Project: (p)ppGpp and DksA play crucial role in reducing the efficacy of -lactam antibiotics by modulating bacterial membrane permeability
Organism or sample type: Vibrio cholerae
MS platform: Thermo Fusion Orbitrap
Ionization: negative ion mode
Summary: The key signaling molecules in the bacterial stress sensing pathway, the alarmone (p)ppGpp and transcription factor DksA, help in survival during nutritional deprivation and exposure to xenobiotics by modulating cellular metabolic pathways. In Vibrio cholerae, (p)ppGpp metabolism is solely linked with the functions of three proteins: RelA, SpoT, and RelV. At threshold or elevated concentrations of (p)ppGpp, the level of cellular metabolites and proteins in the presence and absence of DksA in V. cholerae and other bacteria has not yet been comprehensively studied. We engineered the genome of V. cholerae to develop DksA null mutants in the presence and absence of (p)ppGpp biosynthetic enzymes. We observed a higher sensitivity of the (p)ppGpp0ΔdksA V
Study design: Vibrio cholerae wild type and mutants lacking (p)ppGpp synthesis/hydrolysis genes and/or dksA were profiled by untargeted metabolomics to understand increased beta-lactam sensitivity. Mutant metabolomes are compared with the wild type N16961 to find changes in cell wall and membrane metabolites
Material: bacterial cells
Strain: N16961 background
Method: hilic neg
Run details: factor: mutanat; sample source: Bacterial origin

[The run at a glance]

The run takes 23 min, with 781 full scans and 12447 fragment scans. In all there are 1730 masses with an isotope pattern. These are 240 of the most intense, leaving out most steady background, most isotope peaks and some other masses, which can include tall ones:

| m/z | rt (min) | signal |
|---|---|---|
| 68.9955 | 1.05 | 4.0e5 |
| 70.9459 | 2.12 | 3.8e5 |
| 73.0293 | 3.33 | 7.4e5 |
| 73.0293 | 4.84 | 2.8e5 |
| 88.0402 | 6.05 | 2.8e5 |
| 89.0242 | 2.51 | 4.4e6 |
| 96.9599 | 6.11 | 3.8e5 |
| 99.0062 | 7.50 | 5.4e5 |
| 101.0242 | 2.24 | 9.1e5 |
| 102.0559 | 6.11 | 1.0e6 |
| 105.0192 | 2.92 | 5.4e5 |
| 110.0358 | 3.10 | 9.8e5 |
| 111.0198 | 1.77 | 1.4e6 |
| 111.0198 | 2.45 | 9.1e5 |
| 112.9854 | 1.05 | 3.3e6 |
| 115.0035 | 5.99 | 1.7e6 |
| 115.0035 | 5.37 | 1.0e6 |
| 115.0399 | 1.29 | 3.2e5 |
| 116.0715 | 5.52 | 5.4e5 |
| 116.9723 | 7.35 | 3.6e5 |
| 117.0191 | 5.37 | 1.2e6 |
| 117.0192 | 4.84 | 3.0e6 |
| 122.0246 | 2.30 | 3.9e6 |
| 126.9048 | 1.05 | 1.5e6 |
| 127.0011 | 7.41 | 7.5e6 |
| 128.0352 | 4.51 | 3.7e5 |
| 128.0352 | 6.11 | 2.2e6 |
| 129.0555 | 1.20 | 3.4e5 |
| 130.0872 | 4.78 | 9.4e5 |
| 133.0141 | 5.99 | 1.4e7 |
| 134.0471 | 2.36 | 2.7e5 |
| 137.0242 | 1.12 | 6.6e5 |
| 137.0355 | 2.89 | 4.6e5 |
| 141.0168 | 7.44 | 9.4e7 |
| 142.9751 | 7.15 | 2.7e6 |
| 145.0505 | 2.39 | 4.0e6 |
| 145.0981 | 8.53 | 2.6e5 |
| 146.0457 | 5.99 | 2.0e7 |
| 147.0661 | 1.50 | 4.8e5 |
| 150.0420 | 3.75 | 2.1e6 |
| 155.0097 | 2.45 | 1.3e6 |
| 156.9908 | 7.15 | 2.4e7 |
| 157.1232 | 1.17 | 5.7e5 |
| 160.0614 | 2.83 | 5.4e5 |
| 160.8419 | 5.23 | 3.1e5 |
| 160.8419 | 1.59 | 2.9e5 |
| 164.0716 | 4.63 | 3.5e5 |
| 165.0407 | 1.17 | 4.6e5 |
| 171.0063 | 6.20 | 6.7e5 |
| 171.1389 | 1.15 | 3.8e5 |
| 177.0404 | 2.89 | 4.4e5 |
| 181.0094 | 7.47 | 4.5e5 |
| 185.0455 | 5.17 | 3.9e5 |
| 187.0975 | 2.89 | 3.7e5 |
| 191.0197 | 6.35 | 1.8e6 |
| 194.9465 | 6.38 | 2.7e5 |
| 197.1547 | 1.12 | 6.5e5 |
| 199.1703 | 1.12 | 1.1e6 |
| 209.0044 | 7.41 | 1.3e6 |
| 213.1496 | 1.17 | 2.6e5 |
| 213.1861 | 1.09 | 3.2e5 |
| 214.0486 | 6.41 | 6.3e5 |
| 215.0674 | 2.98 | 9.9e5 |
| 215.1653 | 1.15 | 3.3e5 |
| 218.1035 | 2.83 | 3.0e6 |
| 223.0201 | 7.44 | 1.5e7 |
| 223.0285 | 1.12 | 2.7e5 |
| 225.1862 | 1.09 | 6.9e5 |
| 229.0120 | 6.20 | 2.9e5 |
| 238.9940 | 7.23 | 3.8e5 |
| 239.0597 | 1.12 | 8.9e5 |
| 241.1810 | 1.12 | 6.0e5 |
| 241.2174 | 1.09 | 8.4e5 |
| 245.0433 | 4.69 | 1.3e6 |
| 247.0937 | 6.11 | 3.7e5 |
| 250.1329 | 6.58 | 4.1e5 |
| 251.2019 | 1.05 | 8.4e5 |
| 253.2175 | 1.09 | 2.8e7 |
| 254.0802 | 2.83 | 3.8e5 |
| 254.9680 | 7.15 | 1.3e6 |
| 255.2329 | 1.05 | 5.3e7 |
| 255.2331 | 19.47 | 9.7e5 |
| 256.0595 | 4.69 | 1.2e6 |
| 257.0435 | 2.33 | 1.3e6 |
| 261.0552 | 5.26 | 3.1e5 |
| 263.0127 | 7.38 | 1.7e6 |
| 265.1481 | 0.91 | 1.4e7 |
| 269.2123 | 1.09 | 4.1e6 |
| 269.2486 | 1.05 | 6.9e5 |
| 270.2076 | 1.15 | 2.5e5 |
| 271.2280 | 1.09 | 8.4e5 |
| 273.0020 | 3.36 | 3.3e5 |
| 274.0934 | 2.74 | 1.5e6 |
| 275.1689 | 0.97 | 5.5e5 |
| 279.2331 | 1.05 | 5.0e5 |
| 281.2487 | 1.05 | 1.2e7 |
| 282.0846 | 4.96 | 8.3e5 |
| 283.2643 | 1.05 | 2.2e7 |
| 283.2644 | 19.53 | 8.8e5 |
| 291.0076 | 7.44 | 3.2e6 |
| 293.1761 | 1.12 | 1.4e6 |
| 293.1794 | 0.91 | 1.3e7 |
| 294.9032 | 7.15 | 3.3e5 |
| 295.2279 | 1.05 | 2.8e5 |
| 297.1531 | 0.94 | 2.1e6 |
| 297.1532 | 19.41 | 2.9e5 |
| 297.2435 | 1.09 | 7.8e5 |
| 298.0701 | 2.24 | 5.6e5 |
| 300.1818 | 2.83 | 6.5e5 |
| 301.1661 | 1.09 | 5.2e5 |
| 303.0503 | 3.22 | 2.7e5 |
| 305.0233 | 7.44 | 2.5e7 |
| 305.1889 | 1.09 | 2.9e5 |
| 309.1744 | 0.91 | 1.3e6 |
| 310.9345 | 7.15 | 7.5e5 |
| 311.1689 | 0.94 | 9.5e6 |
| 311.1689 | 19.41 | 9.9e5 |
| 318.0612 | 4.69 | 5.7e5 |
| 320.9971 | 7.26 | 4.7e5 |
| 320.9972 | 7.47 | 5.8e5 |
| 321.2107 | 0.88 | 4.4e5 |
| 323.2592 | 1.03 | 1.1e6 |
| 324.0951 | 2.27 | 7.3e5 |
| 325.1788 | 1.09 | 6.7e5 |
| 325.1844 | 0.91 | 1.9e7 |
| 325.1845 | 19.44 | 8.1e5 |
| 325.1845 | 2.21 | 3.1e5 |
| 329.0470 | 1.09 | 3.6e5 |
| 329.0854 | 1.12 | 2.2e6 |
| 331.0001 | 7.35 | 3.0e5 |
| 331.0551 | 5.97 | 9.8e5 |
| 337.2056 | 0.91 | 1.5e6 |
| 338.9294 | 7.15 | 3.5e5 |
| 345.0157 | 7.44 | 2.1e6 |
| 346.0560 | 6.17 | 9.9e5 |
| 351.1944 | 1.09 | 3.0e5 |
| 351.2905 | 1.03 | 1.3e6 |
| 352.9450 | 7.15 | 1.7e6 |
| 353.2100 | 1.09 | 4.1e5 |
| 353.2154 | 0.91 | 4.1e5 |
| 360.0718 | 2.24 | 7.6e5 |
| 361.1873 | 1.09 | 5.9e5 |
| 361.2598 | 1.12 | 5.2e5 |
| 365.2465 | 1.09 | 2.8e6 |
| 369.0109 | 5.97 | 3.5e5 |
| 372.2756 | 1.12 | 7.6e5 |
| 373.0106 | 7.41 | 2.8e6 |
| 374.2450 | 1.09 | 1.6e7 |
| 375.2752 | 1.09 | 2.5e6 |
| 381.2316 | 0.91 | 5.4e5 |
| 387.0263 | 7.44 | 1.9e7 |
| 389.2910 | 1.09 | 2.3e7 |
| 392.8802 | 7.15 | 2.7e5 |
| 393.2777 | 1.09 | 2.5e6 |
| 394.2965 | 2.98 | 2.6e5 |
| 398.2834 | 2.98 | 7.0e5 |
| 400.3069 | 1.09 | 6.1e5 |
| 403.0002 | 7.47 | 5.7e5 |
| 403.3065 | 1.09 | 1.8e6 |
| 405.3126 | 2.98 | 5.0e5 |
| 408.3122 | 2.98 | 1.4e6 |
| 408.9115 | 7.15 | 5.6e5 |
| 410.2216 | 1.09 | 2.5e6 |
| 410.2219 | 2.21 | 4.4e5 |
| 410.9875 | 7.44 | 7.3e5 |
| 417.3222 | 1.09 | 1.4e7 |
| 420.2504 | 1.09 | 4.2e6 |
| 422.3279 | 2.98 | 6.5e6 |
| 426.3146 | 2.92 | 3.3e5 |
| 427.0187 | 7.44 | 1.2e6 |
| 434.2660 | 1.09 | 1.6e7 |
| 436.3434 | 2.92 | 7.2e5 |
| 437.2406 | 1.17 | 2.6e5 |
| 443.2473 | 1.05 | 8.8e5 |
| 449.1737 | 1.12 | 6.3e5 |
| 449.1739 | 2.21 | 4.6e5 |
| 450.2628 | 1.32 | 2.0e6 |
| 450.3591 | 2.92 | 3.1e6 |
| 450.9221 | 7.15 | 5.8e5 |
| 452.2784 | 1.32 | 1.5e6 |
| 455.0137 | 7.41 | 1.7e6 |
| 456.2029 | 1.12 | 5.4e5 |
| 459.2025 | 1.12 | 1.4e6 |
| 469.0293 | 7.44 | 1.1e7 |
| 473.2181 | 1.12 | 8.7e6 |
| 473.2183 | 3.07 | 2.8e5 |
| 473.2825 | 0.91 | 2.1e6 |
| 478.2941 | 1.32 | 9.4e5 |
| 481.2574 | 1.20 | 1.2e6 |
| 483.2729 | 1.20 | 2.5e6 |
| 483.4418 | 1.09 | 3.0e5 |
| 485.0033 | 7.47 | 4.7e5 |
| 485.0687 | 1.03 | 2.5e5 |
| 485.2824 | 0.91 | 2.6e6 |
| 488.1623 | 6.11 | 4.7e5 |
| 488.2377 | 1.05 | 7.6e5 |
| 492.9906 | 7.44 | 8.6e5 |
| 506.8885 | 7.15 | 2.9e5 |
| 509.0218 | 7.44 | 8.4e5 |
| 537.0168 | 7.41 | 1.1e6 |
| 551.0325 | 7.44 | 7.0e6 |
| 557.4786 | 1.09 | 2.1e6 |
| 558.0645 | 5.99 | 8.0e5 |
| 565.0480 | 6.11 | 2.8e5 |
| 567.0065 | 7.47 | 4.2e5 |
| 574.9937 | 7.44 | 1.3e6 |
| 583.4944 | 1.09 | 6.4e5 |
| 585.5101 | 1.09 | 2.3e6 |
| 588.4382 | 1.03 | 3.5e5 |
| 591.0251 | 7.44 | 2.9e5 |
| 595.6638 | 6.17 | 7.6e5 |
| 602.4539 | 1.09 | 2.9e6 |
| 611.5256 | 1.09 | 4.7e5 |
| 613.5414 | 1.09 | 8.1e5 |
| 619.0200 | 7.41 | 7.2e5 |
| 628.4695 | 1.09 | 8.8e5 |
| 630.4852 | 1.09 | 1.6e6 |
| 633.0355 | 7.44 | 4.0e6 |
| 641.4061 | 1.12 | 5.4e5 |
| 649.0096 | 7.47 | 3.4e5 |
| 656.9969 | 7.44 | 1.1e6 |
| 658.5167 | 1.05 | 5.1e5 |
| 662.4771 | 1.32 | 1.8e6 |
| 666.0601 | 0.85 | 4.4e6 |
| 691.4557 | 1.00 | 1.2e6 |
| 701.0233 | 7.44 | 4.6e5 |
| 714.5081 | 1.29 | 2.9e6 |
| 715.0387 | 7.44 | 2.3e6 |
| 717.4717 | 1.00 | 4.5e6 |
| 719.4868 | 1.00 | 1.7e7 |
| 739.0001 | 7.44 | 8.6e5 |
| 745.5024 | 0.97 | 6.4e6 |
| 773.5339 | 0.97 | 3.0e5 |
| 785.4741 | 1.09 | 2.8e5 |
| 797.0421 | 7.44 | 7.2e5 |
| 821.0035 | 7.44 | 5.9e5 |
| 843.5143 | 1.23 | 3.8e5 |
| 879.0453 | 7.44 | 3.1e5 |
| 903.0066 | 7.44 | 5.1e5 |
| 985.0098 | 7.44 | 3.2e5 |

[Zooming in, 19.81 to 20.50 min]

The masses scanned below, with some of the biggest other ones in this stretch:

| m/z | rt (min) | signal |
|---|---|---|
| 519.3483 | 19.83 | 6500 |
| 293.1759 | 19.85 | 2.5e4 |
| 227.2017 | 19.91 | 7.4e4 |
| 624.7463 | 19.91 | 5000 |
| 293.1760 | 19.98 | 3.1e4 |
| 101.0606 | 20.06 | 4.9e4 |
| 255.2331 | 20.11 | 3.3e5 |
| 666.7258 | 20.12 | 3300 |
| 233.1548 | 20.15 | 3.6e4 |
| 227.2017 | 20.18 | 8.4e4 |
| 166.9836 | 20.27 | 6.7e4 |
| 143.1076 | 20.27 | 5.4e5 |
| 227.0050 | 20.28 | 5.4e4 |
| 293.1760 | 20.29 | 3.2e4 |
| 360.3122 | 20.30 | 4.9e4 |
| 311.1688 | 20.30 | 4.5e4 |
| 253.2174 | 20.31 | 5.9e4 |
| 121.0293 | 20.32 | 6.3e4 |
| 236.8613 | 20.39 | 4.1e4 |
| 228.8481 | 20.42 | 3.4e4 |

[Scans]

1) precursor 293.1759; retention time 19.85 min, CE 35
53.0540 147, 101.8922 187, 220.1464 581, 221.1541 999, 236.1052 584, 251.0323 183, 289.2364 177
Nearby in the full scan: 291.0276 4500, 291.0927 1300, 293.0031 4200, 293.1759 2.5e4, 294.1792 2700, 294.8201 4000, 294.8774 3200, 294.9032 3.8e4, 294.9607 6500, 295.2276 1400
Ion formula C17H25O4-; adduct and structure open. (p = 1.00)

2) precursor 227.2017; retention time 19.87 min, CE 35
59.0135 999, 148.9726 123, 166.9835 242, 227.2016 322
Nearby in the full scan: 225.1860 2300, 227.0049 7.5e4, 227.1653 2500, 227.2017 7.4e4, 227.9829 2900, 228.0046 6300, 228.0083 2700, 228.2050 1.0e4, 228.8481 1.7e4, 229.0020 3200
Ion C14H27O2-, likely [M-H]- of C14H28O2; structure open. (p = 0.94).
Candidates for C14H28O2 [M-H]-, with the chance of each:
  Dodecyl acetate, CCCCCCCCCCCCOC(C)=O 11%
  Myristic acid, CCCCCCCCCCCCCC(=O)O 10%
  none of these 79%

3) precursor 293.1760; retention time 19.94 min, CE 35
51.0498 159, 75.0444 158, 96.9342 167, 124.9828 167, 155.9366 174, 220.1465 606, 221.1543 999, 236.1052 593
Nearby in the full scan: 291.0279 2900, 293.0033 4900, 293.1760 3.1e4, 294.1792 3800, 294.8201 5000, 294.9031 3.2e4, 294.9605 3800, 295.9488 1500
Ion formula C17H25O4-; adduct and structure open. (p = 1.00)

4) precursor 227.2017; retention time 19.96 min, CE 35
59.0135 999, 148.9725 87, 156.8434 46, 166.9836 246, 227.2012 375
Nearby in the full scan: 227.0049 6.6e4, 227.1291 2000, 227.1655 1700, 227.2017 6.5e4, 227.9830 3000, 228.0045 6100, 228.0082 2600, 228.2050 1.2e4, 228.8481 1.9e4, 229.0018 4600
Ion C14H27O2-, likely [M-H]- of C14H28O2; structure open. (p = 0.94).
Candidates for C14H28O2 [M-H]-, with the chance of each:
  Dodecyl acetate, CCCCCCCCCCCCOC(C)=O 11%
  Myristic acid, CCCCCCCCCCCCCC(=O)O 10%
  none of these 79%

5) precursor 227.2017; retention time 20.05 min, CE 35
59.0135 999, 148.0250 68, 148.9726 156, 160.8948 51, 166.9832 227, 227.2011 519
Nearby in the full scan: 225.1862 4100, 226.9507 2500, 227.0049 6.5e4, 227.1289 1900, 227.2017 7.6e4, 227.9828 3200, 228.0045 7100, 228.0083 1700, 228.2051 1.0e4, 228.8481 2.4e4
Ion C14H27O2-, likely [M-H]- of C14H28O2; structure open. (p = 0.94).
Candidates for C14H28O2 [M-H]-, with the chance of each:
  Dodecyl acetate, CCCCCCCCCCCCOC(C)=O 11%
  Myristic acid, CCCCCCCCCCCCCC(=O)O 10%
  none of these 79%

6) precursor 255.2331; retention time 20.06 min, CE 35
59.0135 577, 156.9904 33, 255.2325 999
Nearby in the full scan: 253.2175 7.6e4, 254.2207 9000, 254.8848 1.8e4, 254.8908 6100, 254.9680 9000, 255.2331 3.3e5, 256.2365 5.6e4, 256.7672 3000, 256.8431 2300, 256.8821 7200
Ion formula C16H31O2-; adduct and structure open. (p = 0.95).
Candidates for C16H32O2 [M-H]-, with the chance of each:
  tetradecan-2-yl acetate, CCCCCCCCCCCCC(C)OC(C)=O 8%
  Tetradecyl acetate, CCCCCCCCCCCCCCOC(C)=O 5%
  tetradecan-6-yl acetate, CCCCCCCCC(CCCCC)OC(C)=O 5%
  tetradecan-7-yl acetate, CCCCCCCC(CCCCCC)OC(C)=O 4%
  none of these 78%

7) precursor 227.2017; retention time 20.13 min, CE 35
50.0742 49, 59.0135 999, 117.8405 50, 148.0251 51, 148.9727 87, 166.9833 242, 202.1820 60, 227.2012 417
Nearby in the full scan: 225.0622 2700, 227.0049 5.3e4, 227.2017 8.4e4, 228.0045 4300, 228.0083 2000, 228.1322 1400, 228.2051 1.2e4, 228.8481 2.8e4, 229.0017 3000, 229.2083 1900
Ion C14H27O2-, likely [M-H]- of C14H28O2; structure open. (p = 0.93).
Candidates for C14H28O2 [M-H]-, with the chance of each:
  Dodecyl acetate, CCCCCCCCCCCCOC(C)=O 11%
  Myristic acid, CCCCCCCCCCCCCC(=O)O 10%
  none of these 79%

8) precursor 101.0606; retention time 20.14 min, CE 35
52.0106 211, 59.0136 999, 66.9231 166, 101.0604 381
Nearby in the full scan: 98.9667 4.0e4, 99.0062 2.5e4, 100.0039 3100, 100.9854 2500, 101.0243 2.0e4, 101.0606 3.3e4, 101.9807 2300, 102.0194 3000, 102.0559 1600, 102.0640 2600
Ion formula C5H9O2-; adduct and structure open. (p = 0.91).
Candidates for C5H10O2 [M-H]-, with the chance of each:
  Propyl acetate, CCCOC(C)=O 10%
  Isopropyl acetate, CC(=O)OC(C)C 10%
  isovalerate, CC(C)CC(=O)O 5%
  pent-4-ene-2,2-diol, C=CCC(C)(O)O 3%
  none of these 72%

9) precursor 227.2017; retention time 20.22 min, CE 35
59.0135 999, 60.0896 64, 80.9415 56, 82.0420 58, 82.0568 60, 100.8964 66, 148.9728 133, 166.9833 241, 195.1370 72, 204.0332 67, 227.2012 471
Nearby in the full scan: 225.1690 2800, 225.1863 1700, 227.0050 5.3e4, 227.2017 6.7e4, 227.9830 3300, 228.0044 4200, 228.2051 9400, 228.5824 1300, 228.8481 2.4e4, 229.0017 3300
Ion C14H27O2-, likely [M-H]- of C14H28O2; structure open. (p = 0.92).
Candidates for C14H28O2 [M-H]-, with the chance of each:
  Dodecyl acetate, CCCCCCCCCCCCOC(C)=O 11%
  Myristic acid, CCCCCCCCCCCCCC(=O)O 10%
  none of these 79%

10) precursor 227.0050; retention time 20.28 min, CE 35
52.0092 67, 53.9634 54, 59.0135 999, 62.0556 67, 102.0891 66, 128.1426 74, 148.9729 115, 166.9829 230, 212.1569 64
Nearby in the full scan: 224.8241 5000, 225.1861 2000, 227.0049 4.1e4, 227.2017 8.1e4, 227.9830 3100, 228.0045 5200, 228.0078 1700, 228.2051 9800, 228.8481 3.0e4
Best ion formula, uncertain: C6H11O5S2-. This scan alone may not settle the call. (p = 0.71) The spectrum may be mixed.

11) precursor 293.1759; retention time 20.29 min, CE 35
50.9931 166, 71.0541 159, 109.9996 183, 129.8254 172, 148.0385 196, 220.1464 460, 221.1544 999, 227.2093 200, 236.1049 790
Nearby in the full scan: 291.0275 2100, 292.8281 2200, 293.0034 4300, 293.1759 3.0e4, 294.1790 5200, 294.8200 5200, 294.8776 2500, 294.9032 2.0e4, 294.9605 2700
Ion formula C17H25O4-; adduct and structure open. (p = 1.00)

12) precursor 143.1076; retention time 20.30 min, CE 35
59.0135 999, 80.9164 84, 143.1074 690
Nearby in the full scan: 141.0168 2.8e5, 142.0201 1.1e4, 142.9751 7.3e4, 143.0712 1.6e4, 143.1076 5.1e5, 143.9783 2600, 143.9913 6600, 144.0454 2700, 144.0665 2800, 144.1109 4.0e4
Ion C8H15O2-, likely [M-H]- of C8H16O2; structure open. (p = 0.79).
Candidates for C8H16O2 [M-H]-, with the chance of each:
  Hexyl acetate, CCCCCCOC(C)=O 15%
  octanoate, CCCCCCCC(=O)O 10%
  none of these 75%

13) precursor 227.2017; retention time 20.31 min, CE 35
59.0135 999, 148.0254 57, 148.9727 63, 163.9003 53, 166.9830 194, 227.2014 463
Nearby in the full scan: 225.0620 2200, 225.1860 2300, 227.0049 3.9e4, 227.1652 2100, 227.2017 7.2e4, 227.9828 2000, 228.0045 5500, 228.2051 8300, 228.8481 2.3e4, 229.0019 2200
Ion C14H27O2-, likely [M-H]- of C14H28O2; structure open. (p = 0.94). Class: Fatty Acyls.
Candidates for C14H28O2 [M-H]-, with the chance of each:
  Dodecyl acetate, CCCCCCCCCCCCOC(C)=O 11%
  Myristic acid, CCCCCCCCCCCCCC(=O)O 10%
  none of these 79%

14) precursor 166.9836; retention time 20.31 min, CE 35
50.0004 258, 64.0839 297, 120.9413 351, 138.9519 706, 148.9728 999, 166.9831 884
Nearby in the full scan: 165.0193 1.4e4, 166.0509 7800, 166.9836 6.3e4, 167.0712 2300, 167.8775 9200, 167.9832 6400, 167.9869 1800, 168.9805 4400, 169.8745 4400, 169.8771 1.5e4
Reads as inorganic or metal-containing ion. (p = 0.65)

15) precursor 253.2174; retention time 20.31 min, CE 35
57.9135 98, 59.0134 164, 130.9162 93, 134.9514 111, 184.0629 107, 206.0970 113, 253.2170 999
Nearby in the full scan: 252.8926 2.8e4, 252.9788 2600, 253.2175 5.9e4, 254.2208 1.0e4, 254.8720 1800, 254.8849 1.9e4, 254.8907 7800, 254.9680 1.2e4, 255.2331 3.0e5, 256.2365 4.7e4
Best ion formula, uncertain: C16H29O2-.

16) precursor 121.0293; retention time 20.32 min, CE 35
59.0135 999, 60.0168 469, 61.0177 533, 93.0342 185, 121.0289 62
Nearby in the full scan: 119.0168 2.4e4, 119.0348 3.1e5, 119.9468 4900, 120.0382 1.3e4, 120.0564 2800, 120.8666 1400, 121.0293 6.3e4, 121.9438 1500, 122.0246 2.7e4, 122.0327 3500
Ion C7H5O2-, likely [M-H]- of C7H6O2; structure open.

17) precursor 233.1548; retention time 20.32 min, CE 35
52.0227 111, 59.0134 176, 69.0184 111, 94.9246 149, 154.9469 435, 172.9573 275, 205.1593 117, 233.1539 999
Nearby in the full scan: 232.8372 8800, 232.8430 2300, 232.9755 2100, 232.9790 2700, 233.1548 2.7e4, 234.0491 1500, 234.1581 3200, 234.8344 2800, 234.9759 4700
Best ion formula, uncertain: C15H21O2-. This scan alone may not settle the call.

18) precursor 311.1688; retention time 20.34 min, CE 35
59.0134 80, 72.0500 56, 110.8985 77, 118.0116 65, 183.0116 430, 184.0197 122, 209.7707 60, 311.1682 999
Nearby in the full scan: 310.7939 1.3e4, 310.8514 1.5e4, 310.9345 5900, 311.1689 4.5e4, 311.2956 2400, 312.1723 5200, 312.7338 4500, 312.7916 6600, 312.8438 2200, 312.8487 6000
Ion C17H27O3S-, likely [M-H]- of C17H28O3S; structure open. (p = 0.92). Class: Benzene and substituted derivatives.
Candidates for C17H28O3S [M-H]-, with the chance of each:
  4-undecan-3-ylbenzenesulfonic acid, CCCCCCCCC(CC)c1ccc(S(=O)(=O)O)cc1 13%
  4-undecan-6-ylbenzenesulfonic acid, CCCCCC(CCCCC)c1ccc(S(=O)(=O)O)cc1 11%
  C11-LAS, CCCCCCC(CCCC)c1ccc(S(=O)(=O)O)cc1 7%
  4-undecan-2-ylbenzenesulfonic acid, CCCCCCCCCC(C)c1ccc(S(=O)(=O)O)cc1 7%
  none of these 62%

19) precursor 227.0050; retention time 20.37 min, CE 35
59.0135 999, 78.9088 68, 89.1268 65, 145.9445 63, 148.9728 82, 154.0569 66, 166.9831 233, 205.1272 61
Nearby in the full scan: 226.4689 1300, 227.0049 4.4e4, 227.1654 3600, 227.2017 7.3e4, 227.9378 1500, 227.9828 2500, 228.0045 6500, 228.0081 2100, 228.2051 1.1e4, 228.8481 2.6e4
Best ion formula, uncertain: C6H11O5S2-. This scan alone may not settle the call. (p = 0.69) The spectrum may be mixed.

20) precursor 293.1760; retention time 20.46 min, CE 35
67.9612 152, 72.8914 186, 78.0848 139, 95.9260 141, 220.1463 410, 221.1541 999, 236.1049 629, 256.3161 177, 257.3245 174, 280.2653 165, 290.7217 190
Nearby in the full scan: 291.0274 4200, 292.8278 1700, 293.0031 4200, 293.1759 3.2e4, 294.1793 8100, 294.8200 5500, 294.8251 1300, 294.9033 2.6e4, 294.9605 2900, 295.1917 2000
Ion formula C17H25O4-; adduct and structure open. (p = 0.98)

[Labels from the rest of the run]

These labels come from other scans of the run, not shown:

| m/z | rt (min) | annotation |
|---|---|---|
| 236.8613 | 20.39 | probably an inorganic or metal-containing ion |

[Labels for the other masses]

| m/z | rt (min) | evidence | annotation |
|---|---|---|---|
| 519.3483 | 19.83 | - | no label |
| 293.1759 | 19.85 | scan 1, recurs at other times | C17H25O4- (perhaps background, or a peak's tail) |
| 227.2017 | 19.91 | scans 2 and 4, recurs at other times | probably C14H28O2 [M-H]- (perhaps background, or a peak's tail) |
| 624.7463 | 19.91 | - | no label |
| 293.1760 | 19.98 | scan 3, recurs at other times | C17H25O4- (perhaps background, or a peak's tail) |
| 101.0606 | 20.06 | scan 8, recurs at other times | C5H9O2- (perhaps background, or a peak's tail) |
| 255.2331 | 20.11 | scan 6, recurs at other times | C16H31O2- (perhaps background, or a peak's tail) |
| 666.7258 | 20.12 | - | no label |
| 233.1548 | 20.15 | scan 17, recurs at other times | tentatively C15H21O2- (perhaps background, or a peak's tail) |
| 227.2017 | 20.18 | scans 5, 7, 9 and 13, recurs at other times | probably C14H28O2 [M-H]- (perhaps background, or a peak's tail) |
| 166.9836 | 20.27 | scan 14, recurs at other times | probably an inorganic or metal-containing ion (perhaps background, or a peak's tail) |
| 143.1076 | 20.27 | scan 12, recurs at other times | probably C8H16O2 [M-H]- (perhaps background, or a peak's tail) |
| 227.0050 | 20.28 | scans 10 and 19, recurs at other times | tentatively C6H11O5S2- (the spectrum may be mixed) (perhaps background, or a peak's tail) |
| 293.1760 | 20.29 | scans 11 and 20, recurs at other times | C17H25O4- (perhaps background, or a peak's tail) |
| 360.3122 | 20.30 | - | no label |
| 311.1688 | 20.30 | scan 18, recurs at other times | probably C17H28O3S [M-H]- (perhaps background, or a peak's tail) |
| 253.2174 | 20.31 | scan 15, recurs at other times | tentatively C16H29O2- (perhaps background, or a peak's tail) |
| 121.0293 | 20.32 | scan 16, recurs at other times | probably C7H6O2 [M-H]- (perhaps background, or a peak's tail) |
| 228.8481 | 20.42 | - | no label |